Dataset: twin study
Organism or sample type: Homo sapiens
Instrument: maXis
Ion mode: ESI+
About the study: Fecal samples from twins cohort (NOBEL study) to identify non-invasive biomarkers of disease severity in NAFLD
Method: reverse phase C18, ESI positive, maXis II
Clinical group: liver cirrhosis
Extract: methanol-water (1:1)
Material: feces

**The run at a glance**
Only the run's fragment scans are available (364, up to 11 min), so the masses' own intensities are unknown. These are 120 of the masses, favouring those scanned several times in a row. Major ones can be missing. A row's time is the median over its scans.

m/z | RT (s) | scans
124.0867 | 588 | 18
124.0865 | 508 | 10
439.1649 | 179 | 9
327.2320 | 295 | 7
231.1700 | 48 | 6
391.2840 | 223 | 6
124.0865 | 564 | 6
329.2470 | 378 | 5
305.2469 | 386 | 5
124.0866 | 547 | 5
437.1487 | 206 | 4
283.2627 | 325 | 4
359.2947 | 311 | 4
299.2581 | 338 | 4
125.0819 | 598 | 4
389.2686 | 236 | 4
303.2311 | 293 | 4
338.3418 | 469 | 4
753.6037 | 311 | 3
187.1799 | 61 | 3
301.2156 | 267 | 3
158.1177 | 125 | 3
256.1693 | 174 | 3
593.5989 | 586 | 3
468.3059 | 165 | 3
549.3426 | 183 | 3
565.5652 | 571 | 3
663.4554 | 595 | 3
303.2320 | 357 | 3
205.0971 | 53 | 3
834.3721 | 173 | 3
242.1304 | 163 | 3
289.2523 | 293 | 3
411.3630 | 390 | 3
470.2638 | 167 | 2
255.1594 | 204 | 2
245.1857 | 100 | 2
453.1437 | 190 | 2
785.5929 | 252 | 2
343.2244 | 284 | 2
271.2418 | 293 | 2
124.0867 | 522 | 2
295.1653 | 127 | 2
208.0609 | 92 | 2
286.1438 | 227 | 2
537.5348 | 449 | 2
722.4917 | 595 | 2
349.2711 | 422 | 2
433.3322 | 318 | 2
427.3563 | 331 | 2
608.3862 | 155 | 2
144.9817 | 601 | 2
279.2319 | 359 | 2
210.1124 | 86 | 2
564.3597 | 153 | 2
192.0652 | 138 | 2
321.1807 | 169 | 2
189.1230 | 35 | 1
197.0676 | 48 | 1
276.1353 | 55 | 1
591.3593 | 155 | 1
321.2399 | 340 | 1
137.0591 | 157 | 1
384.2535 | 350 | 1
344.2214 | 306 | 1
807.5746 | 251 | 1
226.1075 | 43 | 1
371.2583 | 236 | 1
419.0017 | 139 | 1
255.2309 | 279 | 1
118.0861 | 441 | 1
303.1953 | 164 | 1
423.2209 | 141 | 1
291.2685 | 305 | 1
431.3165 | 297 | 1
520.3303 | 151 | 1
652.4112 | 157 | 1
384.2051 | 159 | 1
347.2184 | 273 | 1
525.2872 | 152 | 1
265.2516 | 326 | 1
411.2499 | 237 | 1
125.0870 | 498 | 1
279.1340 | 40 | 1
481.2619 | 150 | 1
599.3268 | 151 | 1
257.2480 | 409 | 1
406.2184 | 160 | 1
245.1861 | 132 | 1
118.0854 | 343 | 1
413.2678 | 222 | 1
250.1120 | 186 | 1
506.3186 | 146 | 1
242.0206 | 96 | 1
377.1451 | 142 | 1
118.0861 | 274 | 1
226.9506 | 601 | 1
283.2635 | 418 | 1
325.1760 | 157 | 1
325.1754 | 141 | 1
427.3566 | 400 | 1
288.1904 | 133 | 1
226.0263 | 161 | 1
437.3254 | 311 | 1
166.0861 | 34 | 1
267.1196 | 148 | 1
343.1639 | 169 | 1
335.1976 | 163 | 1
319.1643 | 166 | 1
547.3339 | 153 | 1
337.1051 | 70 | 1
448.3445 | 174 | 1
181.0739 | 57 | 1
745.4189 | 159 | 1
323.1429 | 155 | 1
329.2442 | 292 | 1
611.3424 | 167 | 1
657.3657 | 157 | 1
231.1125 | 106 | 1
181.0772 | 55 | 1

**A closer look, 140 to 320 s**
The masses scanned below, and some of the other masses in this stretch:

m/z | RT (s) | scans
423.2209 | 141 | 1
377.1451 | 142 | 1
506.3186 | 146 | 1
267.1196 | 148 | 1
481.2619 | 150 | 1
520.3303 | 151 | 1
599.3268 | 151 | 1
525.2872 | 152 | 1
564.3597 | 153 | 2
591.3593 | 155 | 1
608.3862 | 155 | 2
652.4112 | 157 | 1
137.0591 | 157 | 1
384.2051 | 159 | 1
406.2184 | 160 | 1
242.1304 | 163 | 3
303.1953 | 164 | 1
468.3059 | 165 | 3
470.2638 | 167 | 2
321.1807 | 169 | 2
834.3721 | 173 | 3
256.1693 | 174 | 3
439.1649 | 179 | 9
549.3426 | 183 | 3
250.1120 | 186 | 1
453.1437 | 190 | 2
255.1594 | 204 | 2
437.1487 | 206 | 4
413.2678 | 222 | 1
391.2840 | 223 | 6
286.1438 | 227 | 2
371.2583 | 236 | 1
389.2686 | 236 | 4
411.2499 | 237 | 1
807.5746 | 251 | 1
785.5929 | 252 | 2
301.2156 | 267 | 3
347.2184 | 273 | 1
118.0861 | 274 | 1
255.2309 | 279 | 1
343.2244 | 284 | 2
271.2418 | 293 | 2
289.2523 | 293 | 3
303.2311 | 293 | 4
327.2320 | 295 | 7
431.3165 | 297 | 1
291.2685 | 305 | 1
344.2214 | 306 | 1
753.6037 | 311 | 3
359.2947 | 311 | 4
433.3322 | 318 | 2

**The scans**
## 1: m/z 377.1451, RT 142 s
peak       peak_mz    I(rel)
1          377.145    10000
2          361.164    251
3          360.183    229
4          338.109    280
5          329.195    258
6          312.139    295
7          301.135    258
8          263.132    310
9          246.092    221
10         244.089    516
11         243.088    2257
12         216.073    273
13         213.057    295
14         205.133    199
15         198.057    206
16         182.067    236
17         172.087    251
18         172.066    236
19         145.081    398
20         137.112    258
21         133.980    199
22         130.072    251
[M+H]+ of C17H20N4O6; best candidate, uncertain: Riboflavin, Cc1cc2nc3c(=O)[nH]c(=O)nc-3n(CC(O)C(O)C(O)CO)c2cc1C.

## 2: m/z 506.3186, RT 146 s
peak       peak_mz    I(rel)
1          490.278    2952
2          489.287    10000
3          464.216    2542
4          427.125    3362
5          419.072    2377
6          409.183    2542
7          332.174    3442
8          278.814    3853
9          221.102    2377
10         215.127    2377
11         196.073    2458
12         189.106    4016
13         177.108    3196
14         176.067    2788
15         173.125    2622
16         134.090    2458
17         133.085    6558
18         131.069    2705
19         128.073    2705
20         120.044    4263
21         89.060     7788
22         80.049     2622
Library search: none. No formula scored well. Low-mass fragments fit 89.060 C4H9O2+, 80.049 C5H6N+.

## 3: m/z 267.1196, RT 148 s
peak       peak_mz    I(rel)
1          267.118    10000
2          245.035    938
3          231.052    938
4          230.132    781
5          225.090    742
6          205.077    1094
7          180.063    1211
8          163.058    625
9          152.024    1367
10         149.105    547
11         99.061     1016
Ion formula C12H20NaO5+; adduct and structure open. This ion alone may not settle the call.

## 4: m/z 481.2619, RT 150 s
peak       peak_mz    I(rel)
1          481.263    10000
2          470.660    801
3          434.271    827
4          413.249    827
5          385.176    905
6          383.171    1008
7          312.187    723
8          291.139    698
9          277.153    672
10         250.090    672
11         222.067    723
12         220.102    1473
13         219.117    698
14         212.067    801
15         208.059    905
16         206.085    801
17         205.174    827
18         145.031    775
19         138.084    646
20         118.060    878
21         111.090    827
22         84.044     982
Ion formula C20H42NaO11+; adduct and structure open. This ion alone may not settle the call.

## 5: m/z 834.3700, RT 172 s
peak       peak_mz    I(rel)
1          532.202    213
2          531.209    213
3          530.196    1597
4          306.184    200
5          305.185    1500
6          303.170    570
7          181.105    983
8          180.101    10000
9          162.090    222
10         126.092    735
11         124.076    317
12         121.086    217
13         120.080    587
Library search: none. No formula scored well. Low-mass fragments fit 126.092 C7H12NO+, 120.080 C8H10N+.

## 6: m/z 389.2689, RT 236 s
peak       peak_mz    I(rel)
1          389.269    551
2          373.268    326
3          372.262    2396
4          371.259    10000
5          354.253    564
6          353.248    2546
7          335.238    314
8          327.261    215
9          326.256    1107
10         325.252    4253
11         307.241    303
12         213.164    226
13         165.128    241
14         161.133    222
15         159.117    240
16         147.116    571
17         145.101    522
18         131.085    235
Tentatively 3,12-Diketocholanic acid, CC(CCC(=O)O)C1CCC2C3CCC4CC(=O)CCC4(C)C3CC(=O)C12C or a related isomer (C24H36O4, [M+H]+). Estimated probability 0.51. Likely class: Steroids and steroid derivatives.
Peaks: 145.101 C11H13+; 147.116 C11H15+; 325.252 C23H33O+ (CH2O2 + H2O lost); 353.248 C24H33O2+ (2 H2O lost); 371.259 C24H35O3+ (H2O lost); 389.269 precursor
Chance of each structure for C24H36O4 [M+H]+: 3,12-Diketocholanic acid, CC(CCC(=O)O)C1CCC2C3CCC4CC(=O)CCC4(C)C3CC(=O)C12C (0.32); 7,12-Dioxo-5beta-cholan-24-oic acid, CC(CCC(=O)O)C1CCC2C3C(=O)CC4CCCCC4(C)C3CC(=O)C12C (0.05); not listed (0.63)

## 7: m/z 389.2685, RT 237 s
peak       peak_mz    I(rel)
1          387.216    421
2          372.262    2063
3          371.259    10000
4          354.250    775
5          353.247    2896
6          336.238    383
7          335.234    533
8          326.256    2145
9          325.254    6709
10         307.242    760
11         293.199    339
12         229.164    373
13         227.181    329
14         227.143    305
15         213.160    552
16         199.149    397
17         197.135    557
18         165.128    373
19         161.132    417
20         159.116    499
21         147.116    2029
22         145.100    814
Likely formula C24H36O4 ([M+H]+, ion C24H37O4+). A better scan would help confirm this. Estimated probability 0.86.
Peaks: 145.100 C11H13+; 147.116 C11H15+; 159.116 C12H15+; 161.132 C12H17+; 307.242 C23H31+; 335.234 C24H31O+ (3 H2O lost); 353.247 C24H33O2+ (2 H2O lost); 371.259 C24H35O3+ (H2O lost)

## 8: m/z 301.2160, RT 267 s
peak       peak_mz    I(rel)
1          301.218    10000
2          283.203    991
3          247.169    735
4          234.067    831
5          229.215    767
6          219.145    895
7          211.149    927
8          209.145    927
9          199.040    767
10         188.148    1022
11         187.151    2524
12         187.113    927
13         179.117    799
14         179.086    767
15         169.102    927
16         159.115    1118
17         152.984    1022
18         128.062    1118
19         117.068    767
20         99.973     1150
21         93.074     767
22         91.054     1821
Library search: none. No formula scored well. Low-mass fragments fit 91.054 C7H7+.

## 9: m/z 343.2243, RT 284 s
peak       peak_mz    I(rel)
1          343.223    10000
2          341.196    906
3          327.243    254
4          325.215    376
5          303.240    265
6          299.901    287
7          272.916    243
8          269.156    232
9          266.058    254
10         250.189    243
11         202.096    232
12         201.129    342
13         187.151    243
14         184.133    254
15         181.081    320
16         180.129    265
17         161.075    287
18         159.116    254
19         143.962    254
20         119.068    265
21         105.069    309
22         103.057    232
Best ion formula, uncertain: C20H32NaO3+. A better scan would help confirm this.

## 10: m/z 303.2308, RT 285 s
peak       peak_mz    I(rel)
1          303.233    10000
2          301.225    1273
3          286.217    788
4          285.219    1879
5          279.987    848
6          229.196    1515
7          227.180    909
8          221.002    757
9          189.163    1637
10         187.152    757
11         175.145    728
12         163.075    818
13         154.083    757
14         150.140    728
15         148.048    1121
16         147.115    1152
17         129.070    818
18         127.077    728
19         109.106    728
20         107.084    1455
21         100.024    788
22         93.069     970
Ion formula C20H31O2+; adduct and structure open.

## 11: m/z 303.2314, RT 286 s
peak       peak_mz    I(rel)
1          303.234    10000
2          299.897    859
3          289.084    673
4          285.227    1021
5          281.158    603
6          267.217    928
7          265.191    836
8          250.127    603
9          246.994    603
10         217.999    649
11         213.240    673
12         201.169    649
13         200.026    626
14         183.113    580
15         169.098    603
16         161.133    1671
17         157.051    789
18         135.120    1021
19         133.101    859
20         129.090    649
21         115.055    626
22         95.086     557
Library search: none. No formula scored well. Low-mass fragments fit 133.101 C10H13+, 95.086 C7H11+.

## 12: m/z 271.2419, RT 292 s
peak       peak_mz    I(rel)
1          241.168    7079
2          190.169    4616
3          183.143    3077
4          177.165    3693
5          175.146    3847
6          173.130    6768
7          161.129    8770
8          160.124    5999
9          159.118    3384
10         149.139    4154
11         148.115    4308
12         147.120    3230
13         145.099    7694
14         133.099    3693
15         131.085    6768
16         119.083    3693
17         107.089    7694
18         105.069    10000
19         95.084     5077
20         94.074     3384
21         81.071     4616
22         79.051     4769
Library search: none. No formula scored well. Low-mass fragments fit 131.085 C10H11+, 105.069 C8H9+, 81.071 C6H9+.

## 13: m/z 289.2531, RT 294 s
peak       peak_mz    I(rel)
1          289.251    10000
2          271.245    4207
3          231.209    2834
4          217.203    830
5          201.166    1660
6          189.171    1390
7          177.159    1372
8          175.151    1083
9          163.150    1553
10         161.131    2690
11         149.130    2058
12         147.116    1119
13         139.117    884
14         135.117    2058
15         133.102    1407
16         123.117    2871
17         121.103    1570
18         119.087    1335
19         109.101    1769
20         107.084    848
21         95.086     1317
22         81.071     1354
Ion formula C20H33O+; adduct and structure open.

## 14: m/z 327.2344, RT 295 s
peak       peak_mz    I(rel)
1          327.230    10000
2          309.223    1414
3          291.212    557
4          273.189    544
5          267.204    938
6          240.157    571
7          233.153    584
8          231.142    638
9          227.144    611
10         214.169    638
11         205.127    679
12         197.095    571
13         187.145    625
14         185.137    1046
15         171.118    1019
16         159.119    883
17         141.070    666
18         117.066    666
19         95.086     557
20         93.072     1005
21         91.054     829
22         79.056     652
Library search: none. No formula scored well. Losses from the precursor: H2O to 309.223, 2 H2O to 291.212. Low-mass fragments fit 95.086 C7H11+, 91.054 C7H7+.

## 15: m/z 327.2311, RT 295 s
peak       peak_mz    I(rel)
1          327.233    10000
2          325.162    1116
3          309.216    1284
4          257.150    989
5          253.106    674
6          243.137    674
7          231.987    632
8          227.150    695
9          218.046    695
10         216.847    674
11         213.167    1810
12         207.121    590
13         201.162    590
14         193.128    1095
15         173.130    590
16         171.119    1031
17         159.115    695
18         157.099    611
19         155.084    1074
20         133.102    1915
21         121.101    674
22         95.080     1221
Best ion formula, uncertain: C22H31O2+.

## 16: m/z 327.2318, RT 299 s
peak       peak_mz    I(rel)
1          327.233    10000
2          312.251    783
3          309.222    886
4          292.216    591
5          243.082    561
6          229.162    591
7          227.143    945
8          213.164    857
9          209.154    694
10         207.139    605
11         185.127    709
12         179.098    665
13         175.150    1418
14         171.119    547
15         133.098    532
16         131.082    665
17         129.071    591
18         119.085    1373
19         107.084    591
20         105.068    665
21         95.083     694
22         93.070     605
Ion formula C22H31O2+; adduct and structure open.

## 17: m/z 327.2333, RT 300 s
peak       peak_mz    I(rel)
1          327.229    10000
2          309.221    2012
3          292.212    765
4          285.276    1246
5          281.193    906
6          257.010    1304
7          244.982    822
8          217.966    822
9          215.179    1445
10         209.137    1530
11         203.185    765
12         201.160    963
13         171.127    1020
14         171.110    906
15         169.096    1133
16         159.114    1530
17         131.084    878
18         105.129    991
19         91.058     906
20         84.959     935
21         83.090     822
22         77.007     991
Best ion formula, uncertain: C22H31O2+. A better scan would help confirm this.

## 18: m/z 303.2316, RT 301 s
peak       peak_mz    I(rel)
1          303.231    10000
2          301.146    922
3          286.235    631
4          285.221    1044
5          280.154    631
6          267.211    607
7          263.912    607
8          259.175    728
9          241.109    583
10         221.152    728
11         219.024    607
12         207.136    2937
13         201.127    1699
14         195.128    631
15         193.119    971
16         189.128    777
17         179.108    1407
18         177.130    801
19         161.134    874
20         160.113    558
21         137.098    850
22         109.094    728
Ion formula C20H31O2+; adduct and structure open.

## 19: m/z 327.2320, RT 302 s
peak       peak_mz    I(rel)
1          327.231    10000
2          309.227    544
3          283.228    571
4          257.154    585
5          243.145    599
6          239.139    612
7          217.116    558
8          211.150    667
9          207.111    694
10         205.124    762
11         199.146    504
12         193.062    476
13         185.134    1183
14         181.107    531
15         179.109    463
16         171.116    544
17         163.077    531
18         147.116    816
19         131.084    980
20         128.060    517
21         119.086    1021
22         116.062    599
Ion formula C22H31O2+; adduct and structure open.

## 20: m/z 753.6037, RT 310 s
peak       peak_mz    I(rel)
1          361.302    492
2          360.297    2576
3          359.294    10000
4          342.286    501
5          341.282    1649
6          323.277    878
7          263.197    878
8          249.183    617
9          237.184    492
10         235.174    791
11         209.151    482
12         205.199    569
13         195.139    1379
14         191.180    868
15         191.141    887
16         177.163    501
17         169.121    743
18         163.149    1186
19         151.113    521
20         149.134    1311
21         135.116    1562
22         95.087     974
Ion formula C48H81O6+; adduct and structure open. A better scan would help confirm this. Estimated probability 0.98.
Peaks: 135.116 C10H15+; 169.121 C10H17O2+; 177.163 C13H21+; 191.141 C13H19O+; 191.180 C14H23+; 237.184 C15H25O2+; 249.183 C16H25O2+; 341.282 C24H37O+; 359.294 C24H39O2+

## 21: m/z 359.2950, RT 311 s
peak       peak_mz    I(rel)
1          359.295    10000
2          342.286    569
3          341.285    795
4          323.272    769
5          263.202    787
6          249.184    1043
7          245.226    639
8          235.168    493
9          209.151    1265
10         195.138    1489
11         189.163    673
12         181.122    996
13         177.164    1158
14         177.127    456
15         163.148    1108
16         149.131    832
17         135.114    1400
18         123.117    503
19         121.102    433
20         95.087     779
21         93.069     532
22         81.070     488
[M+H-H2O]+ of C24H40O3; best candidate, uncertain: Lithocholic acid, CC(CCC(=O)O)C1CCC2C3CCC4CC(O)CCC4(C)C3CCC12C. Estimated probability 0.52. Likely class: Steroids and steroid derivatives.
Peaks: 81.070 C6H9+; 93.069 C7H9+; 121.102 C9H13+; 123.117 C9H15+; 149.131 C11H17+; 163.148 C12H19+; 177.127 C12H17O+; 177.164 C13H21+; 181.122 C11H17O2+; 189.163 C14H21+; 195.138 C12H19O2+; 235.168 C15H23O2+; 245.226 C18H29+; 249.184 C16H25O2+; 323.272 C24H35+ (2 H2O lost); 359.295 precursor
Chance of each structure for C24H40O3 [M+H-H2O]+: Lithocholic acid, CC(CCC(=O)O)C1CCC2C3CCC4CC(O)CCC4(C)C3CCC12C (0.52); CC(CCC(=O)O)C1CCC2C3CCC4(O)CCCCC4(C)C3CCC12C (0.04); CC(CCC(=O)O)C1CCC2C3CCC4CCCC(O)C4(C)C3CCC12C (0.04); not listed (0.40)

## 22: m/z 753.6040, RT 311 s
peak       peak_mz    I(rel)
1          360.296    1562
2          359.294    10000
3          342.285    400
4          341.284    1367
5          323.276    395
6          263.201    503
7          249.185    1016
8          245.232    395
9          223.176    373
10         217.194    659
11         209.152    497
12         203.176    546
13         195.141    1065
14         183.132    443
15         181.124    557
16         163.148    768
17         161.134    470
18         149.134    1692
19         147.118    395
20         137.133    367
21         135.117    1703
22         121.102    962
Appears at about the same time as scan 21, and together they fit one molecule, C24H40O3, as [M+H-H2O]+ there and [2M+H]+ here. That would make the ion C48H81O6+.
Peaks: 135.117 C10H15+; 163.148 C12H19+; 209.152 C13H21O2+; 217.194 C16H25+; 249.185 C16H25O2+; 263.201 C17H27O2+; 341.284 C24H37O+; 359.294 C24H39O2+

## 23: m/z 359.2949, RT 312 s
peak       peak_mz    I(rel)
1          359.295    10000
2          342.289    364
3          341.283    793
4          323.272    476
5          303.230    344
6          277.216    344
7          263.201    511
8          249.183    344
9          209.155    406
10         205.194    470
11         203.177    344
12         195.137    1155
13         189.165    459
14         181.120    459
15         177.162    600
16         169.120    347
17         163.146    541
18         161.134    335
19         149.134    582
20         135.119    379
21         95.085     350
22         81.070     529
[M+H-H2O]+ of C24H40O3; best candidate, uncertain: Lithocholic acid, CC(CCC(=O)O)C1CCC2C3CCC4CC(O)CCC4(C)C3CCC12C.

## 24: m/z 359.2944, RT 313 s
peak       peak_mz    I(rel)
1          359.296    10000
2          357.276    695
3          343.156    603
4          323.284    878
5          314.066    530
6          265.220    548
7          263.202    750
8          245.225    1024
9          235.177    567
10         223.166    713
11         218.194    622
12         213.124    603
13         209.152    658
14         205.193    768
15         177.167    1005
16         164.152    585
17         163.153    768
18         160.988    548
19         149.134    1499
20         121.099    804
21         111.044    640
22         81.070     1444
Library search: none. No formula scored well. Low-mass fragments fit 111.044 C6H7O2+, 81.070 C6H9+.

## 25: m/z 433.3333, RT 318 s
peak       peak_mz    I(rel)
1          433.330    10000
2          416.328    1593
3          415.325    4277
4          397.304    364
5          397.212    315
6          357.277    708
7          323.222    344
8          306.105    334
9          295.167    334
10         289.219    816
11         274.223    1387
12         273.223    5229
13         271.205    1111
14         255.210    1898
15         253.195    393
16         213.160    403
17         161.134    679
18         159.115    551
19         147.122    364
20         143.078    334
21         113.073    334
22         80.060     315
Best ion formula, uncertain: C27H45O4+.

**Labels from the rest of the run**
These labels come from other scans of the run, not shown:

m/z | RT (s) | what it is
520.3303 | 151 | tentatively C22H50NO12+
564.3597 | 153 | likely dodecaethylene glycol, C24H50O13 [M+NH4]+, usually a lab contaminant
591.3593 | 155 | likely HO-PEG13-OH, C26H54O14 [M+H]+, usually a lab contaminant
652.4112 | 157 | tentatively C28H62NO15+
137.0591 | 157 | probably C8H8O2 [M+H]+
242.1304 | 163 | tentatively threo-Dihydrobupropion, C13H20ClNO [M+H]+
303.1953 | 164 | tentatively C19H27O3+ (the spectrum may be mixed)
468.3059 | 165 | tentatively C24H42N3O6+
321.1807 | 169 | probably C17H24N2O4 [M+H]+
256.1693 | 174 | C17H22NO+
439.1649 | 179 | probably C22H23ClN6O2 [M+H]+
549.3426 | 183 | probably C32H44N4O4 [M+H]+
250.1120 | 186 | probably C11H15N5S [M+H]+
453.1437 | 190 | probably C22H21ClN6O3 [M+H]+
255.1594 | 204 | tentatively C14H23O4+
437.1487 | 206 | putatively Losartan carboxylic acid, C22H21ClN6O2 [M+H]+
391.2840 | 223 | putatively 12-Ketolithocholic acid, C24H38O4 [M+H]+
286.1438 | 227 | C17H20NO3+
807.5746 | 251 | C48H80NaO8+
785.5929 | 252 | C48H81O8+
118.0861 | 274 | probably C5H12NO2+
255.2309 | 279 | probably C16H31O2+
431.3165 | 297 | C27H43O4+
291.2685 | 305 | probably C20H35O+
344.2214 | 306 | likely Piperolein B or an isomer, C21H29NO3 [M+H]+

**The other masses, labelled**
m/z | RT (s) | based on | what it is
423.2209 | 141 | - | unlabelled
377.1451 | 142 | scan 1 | tentatively Riboflavin, C17H20N4O6 [M+H]+
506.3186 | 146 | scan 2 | unlabelled
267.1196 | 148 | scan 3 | probably C12H20NaO5+
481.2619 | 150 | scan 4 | probably C20H42NaO11+
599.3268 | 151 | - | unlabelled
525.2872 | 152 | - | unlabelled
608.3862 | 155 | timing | probably [M+NH4]+ of the molecule that gives 591.3593 (likely HO-PEG13-OH), usually a lab contaminant
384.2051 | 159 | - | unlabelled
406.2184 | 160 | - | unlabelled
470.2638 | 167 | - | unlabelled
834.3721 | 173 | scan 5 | unlabelled
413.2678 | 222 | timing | probably [M+Na]+ of the molecule that gives 391.2840 (putatively 12-Ketolithocholic acid)
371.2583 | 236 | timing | probably [M+H-H2O]+ of the molecule that gives 389.2686 (tentatively 3,12-Diketocholanic acid or an isomer)
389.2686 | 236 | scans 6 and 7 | tentatively 3,12-Diketocholanic acid or an isomer, C24H36O4 [M+H]+
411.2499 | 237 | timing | probably [M+Na]+ of the molecule that gives 389.2686 (tentatively 3,12-Diketocholanic acid or an isomer)
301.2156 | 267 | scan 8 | unlabelled
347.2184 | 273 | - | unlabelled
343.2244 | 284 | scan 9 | tentatively C20H32NaO3+
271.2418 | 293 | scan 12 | unlabelled
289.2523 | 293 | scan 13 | probably C20H33O+
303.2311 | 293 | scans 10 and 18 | probably C20H31O2+
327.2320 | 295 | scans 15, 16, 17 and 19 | tentatively C22H31O2+
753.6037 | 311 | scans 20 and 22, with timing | probably [2M+H]+ of the molecule that gives 359.2947 (tentatively Lithocholic acid)
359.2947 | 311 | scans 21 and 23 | tentatively Lithocholic acid, C24H40O3 [M+H-H2O]+
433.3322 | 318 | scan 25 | tentatively C27H45O4+

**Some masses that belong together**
- At 155 s, 2 masses probably come from one molecule, likely HO-PEG13-OH (C26H54O14), usually a lab contaminant: 591.3593 [M+H]+ and 608.3862 [M+NH4]+.
- At 223 s, 2 masses probably come from one molecule, putatively 12-Ketolithocholic acid (C24H38O4): 391.2840 [M+H]+ and 413.2678 [M+Na]+.
- At 236 s, 3 masses probably come from one molecule, tentatively 3,12-Diketocholanic acid or an isomer (C24H36O4): 389.2686 [M+H]+, 411.2499 [M+Na]+ and 371.2583 [M+H-H2O]+.
- At 311 s, 2 masses probably come from one molecule, tentatively Lithocholic acid (C24H40O3): 359.2947 [M+H-H2O]+ and 753.6037 [2M+H]+.